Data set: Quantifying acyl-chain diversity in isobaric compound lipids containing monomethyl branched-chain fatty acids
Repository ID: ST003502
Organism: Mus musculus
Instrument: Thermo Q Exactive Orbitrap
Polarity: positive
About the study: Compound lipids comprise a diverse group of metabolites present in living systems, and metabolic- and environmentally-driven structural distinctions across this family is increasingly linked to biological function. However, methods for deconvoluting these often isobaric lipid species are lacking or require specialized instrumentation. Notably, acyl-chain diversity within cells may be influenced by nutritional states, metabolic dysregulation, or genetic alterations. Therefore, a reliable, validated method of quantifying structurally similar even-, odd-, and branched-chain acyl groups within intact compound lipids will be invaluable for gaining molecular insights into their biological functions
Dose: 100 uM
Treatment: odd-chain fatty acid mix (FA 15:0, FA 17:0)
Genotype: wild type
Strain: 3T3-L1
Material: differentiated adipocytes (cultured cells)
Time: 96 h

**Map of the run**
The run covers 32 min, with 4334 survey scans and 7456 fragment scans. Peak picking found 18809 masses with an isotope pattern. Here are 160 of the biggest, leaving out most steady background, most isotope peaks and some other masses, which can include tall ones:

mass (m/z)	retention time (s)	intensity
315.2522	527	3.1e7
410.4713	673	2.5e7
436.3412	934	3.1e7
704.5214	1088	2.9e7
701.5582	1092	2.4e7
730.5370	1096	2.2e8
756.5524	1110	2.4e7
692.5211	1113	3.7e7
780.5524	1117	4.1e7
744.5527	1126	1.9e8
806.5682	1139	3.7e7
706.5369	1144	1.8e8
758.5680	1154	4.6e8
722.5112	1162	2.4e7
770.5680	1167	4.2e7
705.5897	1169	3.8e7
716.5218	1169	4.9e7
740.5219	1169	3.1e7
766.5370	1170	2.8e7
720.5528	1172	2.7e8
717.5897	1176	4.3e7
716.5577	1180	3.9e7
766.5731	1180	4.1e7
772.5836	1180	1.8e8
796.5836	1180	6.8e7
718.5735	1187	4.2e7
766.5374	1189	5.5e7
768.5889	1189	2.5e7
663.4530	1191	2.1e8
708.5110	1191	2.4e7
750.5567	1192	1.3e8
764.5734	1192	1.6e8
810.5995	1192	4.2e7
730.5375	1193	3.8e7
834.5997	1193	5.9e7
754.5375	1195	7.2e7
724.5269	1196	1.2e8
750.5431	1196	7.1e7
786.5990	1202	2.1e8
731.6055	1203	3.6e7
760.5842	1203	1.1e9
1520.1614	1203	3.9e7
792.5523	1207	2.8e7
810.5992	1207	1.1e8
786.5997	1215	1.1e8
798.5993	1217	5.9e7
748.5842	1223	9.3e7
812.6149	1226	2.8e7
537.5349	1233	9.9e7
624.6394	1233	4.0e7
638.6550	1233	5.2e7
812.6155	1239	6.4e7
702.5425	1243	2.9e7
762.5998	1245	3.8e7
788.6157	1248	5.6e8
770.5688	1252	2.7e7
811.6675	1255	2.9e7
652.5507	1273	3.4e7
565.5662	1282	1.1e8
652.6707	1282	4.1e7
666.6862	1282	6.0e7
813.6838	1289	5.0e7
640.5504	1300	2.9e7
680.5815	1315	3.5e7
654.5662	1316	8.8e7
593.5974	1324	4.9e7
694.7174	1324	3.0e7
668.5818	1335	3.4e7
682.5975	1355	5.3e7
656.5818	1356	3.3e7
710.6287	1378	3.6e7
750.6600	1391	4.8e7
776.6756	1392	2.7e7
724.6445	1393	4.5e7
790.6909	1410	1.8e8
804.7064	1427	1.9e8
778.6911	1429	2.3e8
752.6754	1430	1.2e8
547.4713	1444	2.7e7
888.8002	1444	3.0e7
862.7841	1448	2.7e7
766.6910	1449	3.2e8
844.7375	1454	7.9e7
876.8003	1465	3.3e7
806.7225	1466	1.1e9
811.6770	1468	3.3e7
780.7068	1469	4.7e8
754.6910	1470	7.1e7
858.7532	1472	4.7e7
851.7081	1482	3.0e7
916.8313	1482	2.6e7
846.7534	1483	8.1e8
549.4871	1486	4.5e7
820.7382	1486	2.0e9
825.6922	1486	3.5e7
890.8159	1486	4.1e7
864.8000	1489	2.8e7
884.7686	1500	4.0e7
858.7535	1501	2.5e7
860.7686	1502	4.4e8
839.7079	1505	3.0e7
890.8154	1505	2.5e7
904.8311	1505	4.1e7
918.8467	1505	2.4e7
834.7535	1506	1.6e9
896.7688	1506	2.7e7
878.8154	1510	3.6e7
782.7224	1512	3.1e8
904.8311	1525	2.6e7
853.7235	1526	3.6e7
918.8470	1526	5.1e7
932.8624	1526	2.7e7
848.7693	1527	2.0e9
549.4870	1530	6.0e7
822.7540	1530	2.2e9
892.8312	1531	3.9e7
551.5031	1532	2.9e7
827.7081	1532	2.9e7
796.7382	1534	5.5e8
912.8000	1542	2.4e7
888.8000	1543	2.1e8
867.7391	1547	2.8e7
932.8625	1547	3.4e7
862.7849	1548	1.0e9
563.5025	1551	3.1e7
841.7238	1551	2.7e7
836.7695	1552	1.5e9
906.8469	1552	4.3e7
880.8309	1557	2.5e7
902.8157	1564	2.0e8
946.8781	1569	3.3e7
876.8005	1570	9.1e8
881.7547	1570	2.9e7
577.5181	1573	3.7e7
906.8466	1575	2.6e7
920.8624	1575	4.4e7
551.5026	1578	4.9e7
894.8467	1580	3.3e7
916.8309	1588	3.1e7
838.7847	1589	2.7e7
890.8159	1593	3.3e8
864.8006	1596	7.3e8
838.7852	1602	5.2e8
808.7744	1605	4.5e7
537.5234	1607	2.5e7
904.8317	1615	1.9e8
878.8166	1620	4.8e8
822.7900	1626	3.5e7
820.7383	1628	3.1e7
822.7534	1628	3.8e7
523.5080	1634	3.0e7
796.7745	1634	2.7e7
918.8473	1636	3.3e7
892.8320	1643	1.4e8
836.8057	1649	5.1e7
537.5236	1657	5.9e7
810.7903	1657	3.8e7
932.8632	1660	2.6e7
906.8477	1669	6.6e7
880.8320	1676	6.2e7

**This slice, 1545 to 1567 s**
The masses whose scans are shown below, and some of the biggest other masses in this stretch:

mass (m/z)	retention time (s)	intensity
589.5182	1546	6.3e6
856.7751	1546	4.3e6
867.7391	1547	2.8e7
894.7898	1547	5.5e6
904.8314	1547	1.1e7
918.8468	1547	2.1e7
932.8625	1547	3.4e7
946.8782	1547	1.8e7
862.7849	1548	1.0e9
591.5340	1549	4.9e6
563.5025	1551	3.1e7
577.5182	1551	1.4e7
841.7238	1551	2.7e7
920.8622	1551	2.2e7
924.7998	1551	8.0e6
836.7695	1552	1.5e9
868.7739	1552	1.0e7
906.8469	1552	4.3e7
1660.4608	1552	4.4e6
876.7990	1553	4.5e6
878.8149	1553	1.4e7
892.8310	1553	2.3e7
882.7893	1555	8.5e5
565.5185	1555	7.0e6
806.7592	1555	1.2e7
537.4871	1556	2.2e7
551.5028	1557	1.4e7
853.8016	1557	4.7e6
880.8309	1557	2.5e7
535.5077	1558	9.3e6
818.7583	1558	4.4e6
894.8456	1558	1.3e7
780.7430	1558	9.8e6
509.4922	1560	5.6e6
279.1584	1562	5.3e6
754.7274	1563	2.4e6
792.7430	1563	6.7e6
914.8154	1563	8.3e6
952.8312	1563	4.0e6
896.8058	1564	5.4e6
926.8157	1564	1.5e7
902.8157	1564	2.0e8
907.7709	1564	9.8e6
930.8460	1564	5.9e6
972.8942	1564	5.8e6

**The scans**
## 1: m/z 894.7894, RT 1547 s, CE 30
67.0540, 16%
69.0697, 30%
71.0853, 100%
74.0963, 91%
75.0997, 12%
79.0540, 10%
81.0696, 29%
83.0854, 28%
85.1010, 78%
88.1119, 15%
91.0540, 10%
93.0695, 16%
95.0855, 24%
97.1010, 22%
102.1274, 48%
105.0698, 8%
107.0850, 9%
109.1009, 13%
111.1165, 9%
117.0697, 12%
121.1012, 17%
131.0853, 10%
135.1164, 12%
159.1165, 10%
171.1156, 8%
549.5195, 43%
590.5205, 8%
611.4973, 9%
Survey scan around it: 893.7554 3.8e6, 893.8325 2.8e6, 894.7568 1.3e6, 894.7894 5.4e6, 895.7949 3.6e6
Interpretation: Composition C58H104NO5+; not identified further. This ion alone may not settle the call.
Fragment ions: 67.0540 C5H7+; 69.0697 C5H9+; 71.0853 C5H11+; 74.0963 C4H12N+; 79.0540 C6H7+; 81.0696 C6H9+; 83.0854 C6H11+; 85.1010 C6H13+; 88.1119 C5H14N+; 91.0540 C7H7+; 93.0695 C7H9+; 95.0855 C7H11+; 97.1010 C7H13+; 102.1274 C6H16N+; 105.0698 C8H9+; 107.0850 C8H11+; 109.1009 C8H13+; 111.1165 C8H15+; 117.0697 C9H9+; 121.1012 C9H13+; 131.0853 C10H11+; 135.1164 C10H15+; 159.1165 C12H15+; 171.1156 C13H15+

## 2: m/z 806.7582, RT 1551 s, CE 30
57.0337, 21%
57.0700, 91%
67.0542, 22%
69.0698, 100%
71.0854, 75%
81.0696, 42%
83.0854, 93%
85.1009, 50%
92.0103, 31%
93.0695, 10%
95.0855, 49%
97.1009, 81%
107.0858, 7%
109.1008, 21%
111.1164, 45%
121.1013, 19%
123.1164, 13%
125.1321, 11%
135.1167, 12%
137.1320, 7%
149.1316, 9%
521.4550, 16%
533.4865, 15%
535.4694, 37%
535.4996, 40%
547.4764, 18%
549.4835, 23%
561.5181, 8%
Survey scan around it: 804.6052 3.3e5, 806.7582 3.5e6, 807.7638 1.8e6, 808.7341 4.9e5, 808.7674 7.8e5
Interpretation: Ion C51H100NO5+, likely [M+NH4]+ of C51H96O5; structure open. Class: Glycerolipids.
Fragment ions: 57.0337 C3H5O+; 57.0700 C4H9+; 67.0542 C5H7+; 69.0698 C5H9+; 71.0854 C5H11+; 81.0696 C6H9+; 83.0854 C6H11+; 85.1009 C6H13+; 93.0695 C7H9+; 95.0855 C7H11+; 97.1009 C7H13+; 107.0858 C8H11+; 109.1008 C8H13+; 111.1164 C8H15+; 121.1013 C9H13+; 123.1164 C9H15+; 125.1321 C9H17+; 135.1167 C10H15+; 137.1320 C10H17+; 149.1316 C11H17+; 521.4550 C33H61O4+; 535.4694 C34H63O4+

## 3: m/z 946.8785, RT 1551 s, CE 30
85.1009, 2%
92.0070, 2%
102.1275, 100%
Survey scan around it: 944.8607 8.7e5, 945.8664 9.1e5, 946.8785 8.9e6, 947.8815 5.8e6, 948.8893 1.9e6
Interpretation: Ion formula probably C60H116NO6+.

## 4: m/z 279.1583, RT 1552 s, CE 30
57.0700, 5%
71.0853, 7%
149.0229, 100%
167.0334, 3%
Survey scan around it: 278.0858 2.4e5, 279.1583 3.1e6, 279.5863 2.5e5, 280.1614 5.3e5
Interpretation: [M+H]+ of C16H22O4; best candidate, uncertain: MEHP, CCCCC(CC)COC(=O)c1ccccc1C(=O)O.
Possible structures for C16H22O4 [M+H]+ (probability): MEHP, CCCCC(CC)COC(=O)c1ccccc1C(=O)O 0.66; Octyl hydrogen phthalate, CCCCCCCCOC(=O)c1ccccc1C(=O)O 0.04; none of these 0.30
Fragment ions: 57.0700 C4H9+; 71.0853 C5H11+; 149.0229 C8H5O3+ loss of C8H18O

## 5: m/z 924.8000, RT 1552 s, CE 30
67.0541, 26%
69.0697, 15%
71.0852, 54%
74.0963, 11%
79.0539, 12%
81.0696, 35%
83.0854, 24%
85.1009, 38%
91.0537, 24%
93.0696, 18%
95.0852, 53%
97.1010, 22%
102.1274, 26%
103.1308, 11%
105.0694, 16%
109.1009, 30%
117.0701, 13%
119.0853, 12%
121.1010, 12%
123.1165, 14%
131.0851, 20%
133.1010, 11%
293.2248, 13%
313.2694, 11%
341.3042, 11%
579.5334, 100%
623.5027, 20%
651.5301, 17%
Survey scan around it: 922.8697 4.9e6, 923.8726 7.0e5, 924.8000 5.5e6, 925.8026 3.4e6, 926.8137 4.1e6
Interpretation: Composition C59H106NO6+; not identified further.
Fragment ions: 67.0541 C5H7+; 69.0697 C5H9+; 71.0852 C5H11+; 79.0539 C6H7+; 81.0696 C6H9+; 83.0854 C6H11+; 85.1009 C6H13+; 91.0537 C7H7+; 93.0696 C7H9+; 95.0852 C7H11+; 97.1010 C7H13+; 105.0694 C8H9+; 109.1009 C8H13+; 117.0701 C9H9+; 119.0853 C9H11+; 121.1010 C9H13+; 123.1165 C9H15+; 131.0851 C10H11+; 133.1010 C10H13+; 293.2248 C22H29+; 341.3042 C21H41O3+; 579.5334 C37H71O4+; 623.5027 C41H67O4+

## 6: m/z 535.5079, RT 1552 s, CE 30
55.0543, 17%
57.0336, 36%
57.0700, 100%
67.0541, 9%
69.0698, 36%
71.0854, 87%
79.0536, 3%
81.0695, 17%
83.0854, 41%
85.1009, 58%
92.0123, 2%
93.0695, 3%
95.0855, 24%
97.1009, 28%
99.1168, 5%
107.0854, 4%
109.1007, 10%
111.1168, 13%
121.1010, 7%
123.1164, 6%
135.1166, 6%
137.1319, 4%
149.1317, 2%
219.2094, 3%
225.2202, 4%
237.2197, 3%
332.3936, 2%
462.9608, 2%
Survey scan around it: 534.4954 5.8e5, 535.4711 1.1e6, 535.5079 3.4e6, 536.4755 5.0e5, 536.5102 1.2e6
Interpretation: The ion is best explained as C35H67O3+.
Fragment ions: 55.0543 C4H7+; 57.0336 C3H5O+; 57.0700 C4H9+; 67.0541 C5H7+; 69.0698 C5H9+; 71.0854 C5H11+; 81.0695 C6H9+; 83.0854 C6H11+; 85.1009 C6H13+; 95.0855 C7H11+; 97.1009 C7H13+; 99.1168 C7H15+; 109.1007 C8H13+; 111.1168 C8H15+; 121.1010 C9H13+; 123.1164 C9H15+; 135.1166 C10H15+

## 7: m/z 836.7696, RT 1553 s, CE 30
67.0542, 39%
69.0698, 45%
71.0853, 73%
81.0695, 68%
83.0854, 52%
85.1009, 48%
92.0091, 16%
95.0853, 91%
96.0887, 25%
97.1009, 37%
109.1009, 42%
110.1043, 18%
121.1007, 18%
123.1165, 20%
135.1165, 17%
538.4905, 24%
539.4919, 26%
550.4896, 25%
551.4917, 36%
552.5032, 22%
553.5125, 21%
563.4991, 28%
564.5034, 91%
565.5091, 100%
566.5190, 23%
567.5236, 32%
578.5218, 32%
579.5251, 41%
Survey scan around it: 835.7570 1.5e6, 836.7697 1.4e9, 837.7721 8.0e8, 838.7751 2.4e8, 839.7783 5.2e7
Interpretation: Composition C52H102NO6+; not identified further.

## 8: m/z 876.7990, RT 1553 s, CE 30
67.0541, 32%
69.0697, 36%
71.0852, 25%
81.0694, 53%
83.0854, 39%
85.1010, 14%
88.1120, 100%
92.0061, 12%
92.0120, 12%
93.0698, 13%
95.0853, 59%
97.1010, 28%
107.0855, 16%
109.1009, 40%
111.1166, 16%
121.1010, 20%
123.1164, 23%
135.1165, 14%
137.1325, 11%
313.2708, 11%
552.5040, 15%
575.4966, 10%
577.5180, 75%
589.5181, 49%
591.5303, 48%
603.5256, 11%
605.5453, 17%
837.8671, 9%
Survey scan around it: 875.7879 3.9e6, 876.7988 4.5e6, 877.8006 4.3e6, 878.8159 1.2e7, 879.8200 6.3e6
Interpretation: Ion formula probably C55H106NO6+. Class: Glycerolipids.
Fragment ions: 67.0541 C5H7+; 69.0697 C5H9+; 71.0852 C5H11+; 81.0694 C6H9+; 83.0854 C6H11+; 85.1010 C6H13+; 93.0698 C7H9+; 95.0853 C7H11+; 97.1010 C7H13+; 107.0855 C8H11+; 109.1009 C8H13+; 111.1166 C8H15+; 121.1010 C9H13+; 123.1164 C9H15+; 135.1165 C10H15+; 137.1325 C10H17+; 577.5180 C37H69O4+; 589.5181 C38H69O4+

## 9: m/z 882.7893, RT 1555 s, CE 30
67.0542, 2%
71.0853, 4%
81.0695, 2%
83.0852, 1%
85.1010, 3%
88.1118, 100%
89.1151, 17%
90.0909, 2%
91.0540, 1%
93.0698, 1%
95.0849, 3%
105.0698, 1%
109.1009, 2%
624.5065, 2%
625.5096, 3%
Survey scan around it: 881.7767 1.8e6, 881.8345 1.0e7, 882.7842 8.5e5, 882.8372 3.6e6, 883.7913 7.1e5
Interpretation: Composition C57H104NO5+; not identified further. Class: Glycerolipids. A better scan would help confirm this. The spectrum may be mixed.

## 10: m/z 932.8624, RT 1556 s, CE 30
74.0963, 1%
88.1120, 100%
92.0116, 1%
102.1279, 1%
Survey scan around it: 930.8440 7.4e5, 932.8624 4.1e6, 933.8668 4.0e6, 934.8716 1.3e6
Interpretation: Ion formula probably C59H114NO6+.

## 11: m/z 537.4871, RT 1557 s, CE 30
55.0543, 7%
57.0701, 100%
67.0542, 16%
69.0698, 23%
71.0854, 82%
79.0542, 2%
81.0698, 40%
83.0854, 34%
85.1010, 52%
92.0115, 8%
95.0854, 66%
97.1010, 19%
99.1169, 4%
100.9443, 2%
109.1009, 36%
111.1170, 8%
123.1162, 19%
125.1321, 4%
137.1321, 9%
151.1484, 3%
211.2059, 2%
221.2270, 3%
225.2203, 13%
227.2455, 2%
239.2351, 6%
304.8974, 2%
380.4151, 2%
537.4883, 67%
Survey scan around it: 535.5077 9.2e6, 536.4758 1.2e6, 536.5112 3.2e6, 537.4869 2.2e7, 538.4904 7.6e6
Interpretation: Composition C34H65O4+; not identified further. Class: Glycerolipids.
Fragment ions: 55.0543 C4H7+; 57.0701 C4H9+; 67.0542 C5H7+; 69.0698 C5H9+; 71.0854 C5H11+; 81.0698 C6H9+; 83.0854 C6H11+; 85.1010 C6H13+; 95.0854 C7H11+; 97.1010 C7H13+; 99.1169 C7H15+; 109.1009 C8H13+; 111.1170 C8H15+; 123.1162 C9H15+; 137.1321 C10H17+; 225.2203 C15H29O+; 537.4883 precursor

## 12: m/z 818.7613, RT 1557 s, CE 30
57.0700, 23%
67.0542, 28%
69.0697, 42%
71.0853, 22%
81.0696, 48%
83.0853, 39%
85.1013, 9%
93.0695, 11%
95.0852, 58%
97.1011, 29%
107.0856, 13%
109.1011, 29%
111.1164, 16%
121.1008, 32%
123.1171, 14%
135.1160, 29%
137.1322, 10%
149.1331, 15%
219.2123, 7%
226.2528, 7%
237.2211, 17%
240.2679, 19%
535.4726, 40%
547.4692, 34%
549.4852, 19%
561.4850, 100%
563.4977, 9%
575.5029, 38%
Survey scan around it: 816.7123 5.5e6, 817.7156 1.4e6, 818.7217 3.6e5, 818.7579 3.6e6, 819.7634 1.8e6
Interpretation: Composition C52H100NO5+; not identified further. This ion alone may not settle the call.
Fragment ions: 57.0700 C4H9+; 67.0542 C5H7+; 69.0697 C5H9+; 71.0853 C5H11+; 81.0696 C6H9+; 83.0853 C6H11+; 85.1013 C6H13+; 93.0695 C7H9+; 95.0852 C7H11+; 97.1011 C7H13+; 107.0856 C8H11+; 109.1011 C8H13+; 111.1164 C8H15+; 121.1008 C9H13+; 123.1171 C9H15+; 135.1160 C10H15+; 137.1322 C10H17+; 226.2528 C15H32N+; 237.2211 C16H29O+; 240.2679 C16H34N+; 547.4692 C35H63O4+; 549.4852 C35H65O4+; 561.4850 C36H65O4+; 575.5029 C37H67O4+

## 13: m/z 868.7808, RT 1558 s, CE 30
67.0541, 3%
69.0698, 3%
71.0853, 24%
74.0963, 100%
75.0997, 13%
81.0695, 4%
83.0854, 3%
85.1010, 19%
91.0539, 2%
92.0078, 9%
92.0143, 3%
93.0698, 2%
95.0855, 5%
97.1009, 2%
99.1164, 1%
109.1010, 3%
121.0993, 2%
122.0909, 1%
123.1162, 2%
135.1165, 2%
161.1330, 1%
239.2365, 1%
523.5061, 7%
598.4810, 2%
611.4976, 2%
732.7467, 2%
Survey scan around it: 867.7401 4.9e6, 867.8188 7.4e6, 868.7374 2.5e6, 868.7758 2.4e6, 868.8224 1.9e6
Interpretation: Low-mass fragments fit 85.1010 C6H13+, 74.0963 C4H12N+, 71.0853 C5H11+. No confident formula. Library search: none. The spectrum may be mixed.

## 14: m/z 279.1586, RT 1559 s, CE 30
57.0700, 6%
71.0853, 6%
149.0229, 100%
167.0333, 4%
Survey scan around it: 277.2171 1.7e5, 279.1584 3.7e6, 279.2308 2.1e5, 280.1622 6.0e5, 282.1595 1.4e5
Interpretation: [M+H]+ of C16H22O4; best candidate, uncertain: MEHP, CCCCC(CC)COC(=O)c1ccccc1C(=O)O.
Possible structures for C16H22O4 [M+H]+ (probability): MEHP, CCCCC(CC)COC(=O)c1ccccc1C(=O)O 0.67; Octyl hydrogen phthalate, CCCCCCCCOC(=O)c1ccccc1C(=O)O 0.04; none of these 0.29
Fragment ions: 57.0700 C4H9+; 71.0853 C5H11+; 149.0229 C8H5O3+ loss of C8H18O; 167.0333 C8H7O4+ loss of C8H16

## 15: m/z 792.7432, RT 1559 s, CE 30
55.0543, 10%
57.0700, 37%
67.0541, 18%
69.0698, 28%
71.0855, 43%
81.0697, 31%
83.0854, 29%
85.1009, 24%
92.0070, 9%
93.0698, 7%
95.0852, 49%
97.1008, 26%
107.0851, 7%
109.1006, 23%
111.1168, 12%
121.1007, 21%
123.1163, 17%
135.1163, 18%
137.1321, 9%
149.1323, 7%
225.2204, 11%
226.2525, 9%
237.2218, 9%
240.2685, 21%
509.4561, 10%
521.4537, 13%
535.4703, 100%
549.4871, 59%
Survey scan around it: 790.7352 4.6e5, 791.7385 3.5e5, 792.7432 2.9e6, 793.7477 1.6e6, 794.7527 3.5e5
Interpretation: Composition C50H98NO5+; not identified further.
Fragment ions: 55.0543 C4H7+; 57.0700 C4H9+; 67.0541 C5H7+; 69.0698 C5H9+; 71.0855 C5H11+; 81.0697 C6H9+; 83.0854 C6H11+; 85.1009 C6H13+; 93.0698 C7H9+; 95.0852 C7H11+; 97.1008 C7H13+; 107.0851 C8H11+; 109.1006 C8H13+; 111.1168 C8H15+; 121.1007 C9H13+; 123.1163 C9H15+; 135.1163 C10H15+; 137.1321 C10H17+; 149.1323 C11H17+; 225.2204 C15H29O+; 226.2525 C15H32N+; 240.2685 C16H34N+; 509.4561 C32H61O4+; 521.4537 C33H61O4+; 535.4703 C34H63O4+; 549.4871 C35H65O4+

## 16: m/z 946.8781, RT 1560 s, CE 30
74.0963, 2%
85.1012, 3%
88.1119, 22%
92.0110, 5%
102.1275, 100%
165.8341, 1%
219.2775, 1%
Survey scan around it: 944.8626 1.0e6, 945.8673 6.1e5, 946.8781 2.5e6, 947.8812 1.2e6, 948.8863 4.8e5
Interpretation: Ion formula probably C60H116NO6+.

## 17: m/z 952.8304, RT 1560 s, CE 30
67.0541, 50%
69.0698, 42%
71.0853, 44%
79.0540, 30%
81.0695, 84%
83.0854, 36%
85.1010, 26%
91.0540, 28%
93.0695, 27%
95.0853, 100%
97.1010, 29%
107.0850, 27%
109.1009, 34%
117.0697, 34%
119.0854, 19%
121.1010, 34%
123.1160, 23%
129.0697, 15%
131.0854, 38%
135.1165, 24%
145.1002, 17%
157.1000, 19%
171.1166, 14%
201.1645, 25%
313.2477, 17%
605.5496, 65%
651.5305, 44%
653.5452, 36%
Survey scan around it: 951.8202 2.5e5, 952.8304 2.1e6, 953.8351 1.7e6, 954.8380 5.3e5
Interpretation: Level 3: TG 58:6 | C61H106O6 | [M+NH4]+.
Fragment ions: 67.0541 C5H7+; 69.0698 C5H9+; 71.0853 C5H11+; 79.0540 C6H7+; 81.0695 C6H9+; 83.0854 C6H11+; 85.1010 C6H13+; 91.0540 C7H7+; 93.0695 C7H9+; 95.0853 C7H11+; 97.1010 C7H13+; 107.0850 C8H11+; 109.1009 C8H13+; 117.0697 C9H9+; 119.0854 C9H11+; 121.1010 C9H13+; 123.1160 C9H15+; 129.0697 C10H9+; 131.0854 C10H11+; 135.1165 C10H15+; 145.1002 C11H13+; 157.1000 C12H13+; 171.1166 C13H15+; 605.5496 C39H73O4+

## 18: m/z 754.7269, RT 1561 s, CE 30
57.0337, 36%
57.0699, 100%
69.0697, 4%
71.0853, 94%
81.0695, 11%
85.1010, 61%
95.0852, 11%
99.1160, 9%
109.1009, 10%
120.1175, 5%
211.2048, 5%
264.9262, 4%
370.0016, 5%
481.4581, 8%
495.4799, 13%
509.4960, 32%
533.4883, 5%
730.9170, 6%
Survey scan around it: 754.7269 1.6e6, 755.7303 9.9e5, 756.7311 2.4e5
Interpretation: Ion C47H96NO5+, likely [M+NH4]+ of C47H92O5; structure open. Class: Glycerolipids.
Fragment ions: 57.0337 C3H5O+; 57.0699 C4H9+; 69.0697 C5H9+; 71.0853 C5H11+; 81.0695 C6H9+; 85.1010 C6H13+; 95.0852 C7H11+; 99.1160 C7H15+; 109.1009 C8H13+; 211.2048 C14H27O+

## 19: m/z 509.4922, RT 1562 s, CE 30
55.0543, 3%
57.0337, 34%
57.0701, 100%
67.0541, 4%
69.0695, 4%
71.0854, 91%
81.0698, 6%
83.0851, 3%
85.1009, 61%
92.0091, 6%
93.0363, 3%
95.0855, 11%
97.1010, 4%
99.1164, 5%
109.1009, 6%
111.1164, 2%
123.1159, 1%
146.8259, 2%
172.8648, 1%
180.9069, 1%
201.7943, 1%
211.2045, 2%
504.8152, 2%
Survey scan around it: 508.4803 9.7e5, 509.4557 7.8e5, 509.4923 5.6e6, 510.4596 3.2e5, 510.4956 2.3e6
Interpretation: Ion formula probably C33H65O3+.
Fragment ions: 57.0337 C3H5O+; 57.0701 C4H9+; 67.0541 C5H7+; 69.0695 C5H9+; 71.0854 C5H11+; 81.0698 C6H9+; 85.1009 C6H13+; 95.0855 C7H11+; 99.1164 C7H15+; 109.1009 C8H13+

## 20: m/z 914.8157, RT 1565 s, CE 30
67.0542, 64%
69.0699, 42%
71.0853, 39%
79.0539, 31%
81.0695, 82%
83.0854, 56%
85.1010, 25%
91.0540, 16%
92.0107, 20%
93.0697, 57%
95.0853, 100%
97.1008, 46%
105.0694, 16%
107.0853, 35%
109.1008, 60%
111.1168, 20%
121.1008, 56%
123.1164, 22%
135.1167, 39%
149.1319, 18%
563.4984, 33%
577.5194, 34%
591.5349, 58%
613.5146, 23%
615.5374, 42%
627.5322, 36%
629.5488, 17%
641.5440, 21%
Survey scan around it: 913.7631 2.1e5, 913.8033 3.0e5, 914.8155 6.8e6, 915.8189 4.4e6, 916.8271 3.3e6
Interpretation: Lipid: TG 55:4 (C58H104O6, [M+NH4]+).
Fragment ions: 67.0542 C5H7+; 69.0699 C5H9+; 71.0853 C5H11+; 79.0539 C6H7+; 81.0695 C6H9+; 83.0854 C6H11+; 85.1010 C6H13+; 91.0540 C7H7+; 93.0697 C7H9+; 95.0853 C7H11+; 97.1008 C7H13+; 105.0694 C8H9+; 107.0853 C8H11+; 109.1008 C8H13+; 111.1168 C8H15+; 121.1008 C9H13+; 123.1164 C9H15+; 135.1167 C10H15+; 149.1319 C11H17+; 577.5194 C37H69O4+; 591.5349 C38H71O4+; 627.5322 C41H71O4+; 629.5488 C41H73O4+

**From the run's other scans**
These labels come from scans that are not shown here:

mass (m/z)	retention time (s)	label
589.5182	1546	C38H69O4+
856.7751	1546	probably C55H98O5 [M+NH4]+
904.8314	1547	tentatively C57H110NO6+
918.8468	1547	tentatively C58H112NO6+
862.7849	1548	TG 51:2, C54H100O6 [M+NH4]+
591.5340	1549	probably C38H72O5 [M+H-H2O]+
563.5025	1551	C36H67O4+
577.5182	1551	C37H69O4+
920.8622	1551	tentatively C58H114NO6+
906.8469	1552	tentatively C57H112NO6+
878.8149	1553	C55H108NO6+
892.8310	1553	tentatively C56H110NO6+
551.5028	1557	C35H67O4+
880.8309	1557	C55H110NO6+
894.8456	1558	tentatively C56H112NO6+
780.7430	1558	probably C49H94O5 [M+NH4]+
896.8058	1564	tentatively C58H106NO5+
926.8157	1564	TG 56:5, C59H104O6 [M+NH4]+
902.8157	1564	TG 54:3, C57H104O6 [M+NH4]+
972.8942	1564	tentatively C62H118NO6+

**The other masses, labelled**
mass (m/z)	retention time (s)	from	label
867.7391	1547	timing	probably [M+Na]+ of the molecule that gives 862.7849 (TG 51:2)
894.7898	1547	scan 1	probably C58H104NO5+
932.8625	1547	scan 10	tentatively C59H114NO6+
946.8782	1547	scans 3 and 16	tentatively C60H116NO6+
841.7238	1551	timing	probably [M+Na]+ of the molecule that gives 836.7695 (C52H98O6)
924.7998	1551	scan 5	C59H106NO6+
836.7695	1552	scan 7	probably C52H102NO6+, which with 841.7238 and 1660.4608 fits [M+NH4]+ of C52H98O6
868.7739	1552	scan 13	no label
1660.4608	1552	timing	probably [2M+Na]+ of the molecule that gives 836.7695 (C52H98O6)
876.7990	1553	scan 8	tentatively C55H106NO6+
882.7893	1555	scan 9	probably C57H104NO5+ (the spectrum may be mixed)
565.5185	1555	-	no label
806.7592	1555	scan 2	probably C51H96O5 [M+NH4]+
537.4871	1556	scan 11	C34H65O4+
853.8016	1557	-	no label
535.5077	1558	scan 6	C35H67O3+
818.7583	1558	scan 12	probably C52H100NO5+
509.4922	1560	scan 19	tentatively C33H65O3+
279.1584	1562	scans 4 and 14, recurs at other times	tentatively MEHP, C16H22O4 [M+H]+, usually a lab contaminant (perhaps background, or a peak's tail)
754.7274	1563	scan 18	probably C47H92O5 [M+NH4]+
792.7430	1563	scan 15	C50H98NO5+
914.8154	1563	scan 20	TG 55:4, C58H104O6 [M+NH4]+
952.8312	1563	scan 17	TG 58:6, C61H106O6 [M+NH4]+
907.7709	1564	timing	probably [M+Na]+ of the molecule that gives 902.8157 (TG 54:3)
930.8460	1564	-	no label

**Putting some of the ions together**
- At 1548 s, 2 masses probably come from one molecule, TG 51:2 (C54H100O6): 862.7849 [M+NH4]+ and 867.7391 [M+Na]+.
- At 1552 s, 3 masses probably come from one molecule, C52H98O6: 836.7695 [M+NH4]+, 841.7238 [M+Na]+ and 1660.4608 [2M+Na]+.
- At 1564 s, 2 masses probably come from one molecule, TG 54:3 (C57H104O6): 902.8157 [M+NH4]+ and 907.7709 [M+Na]+.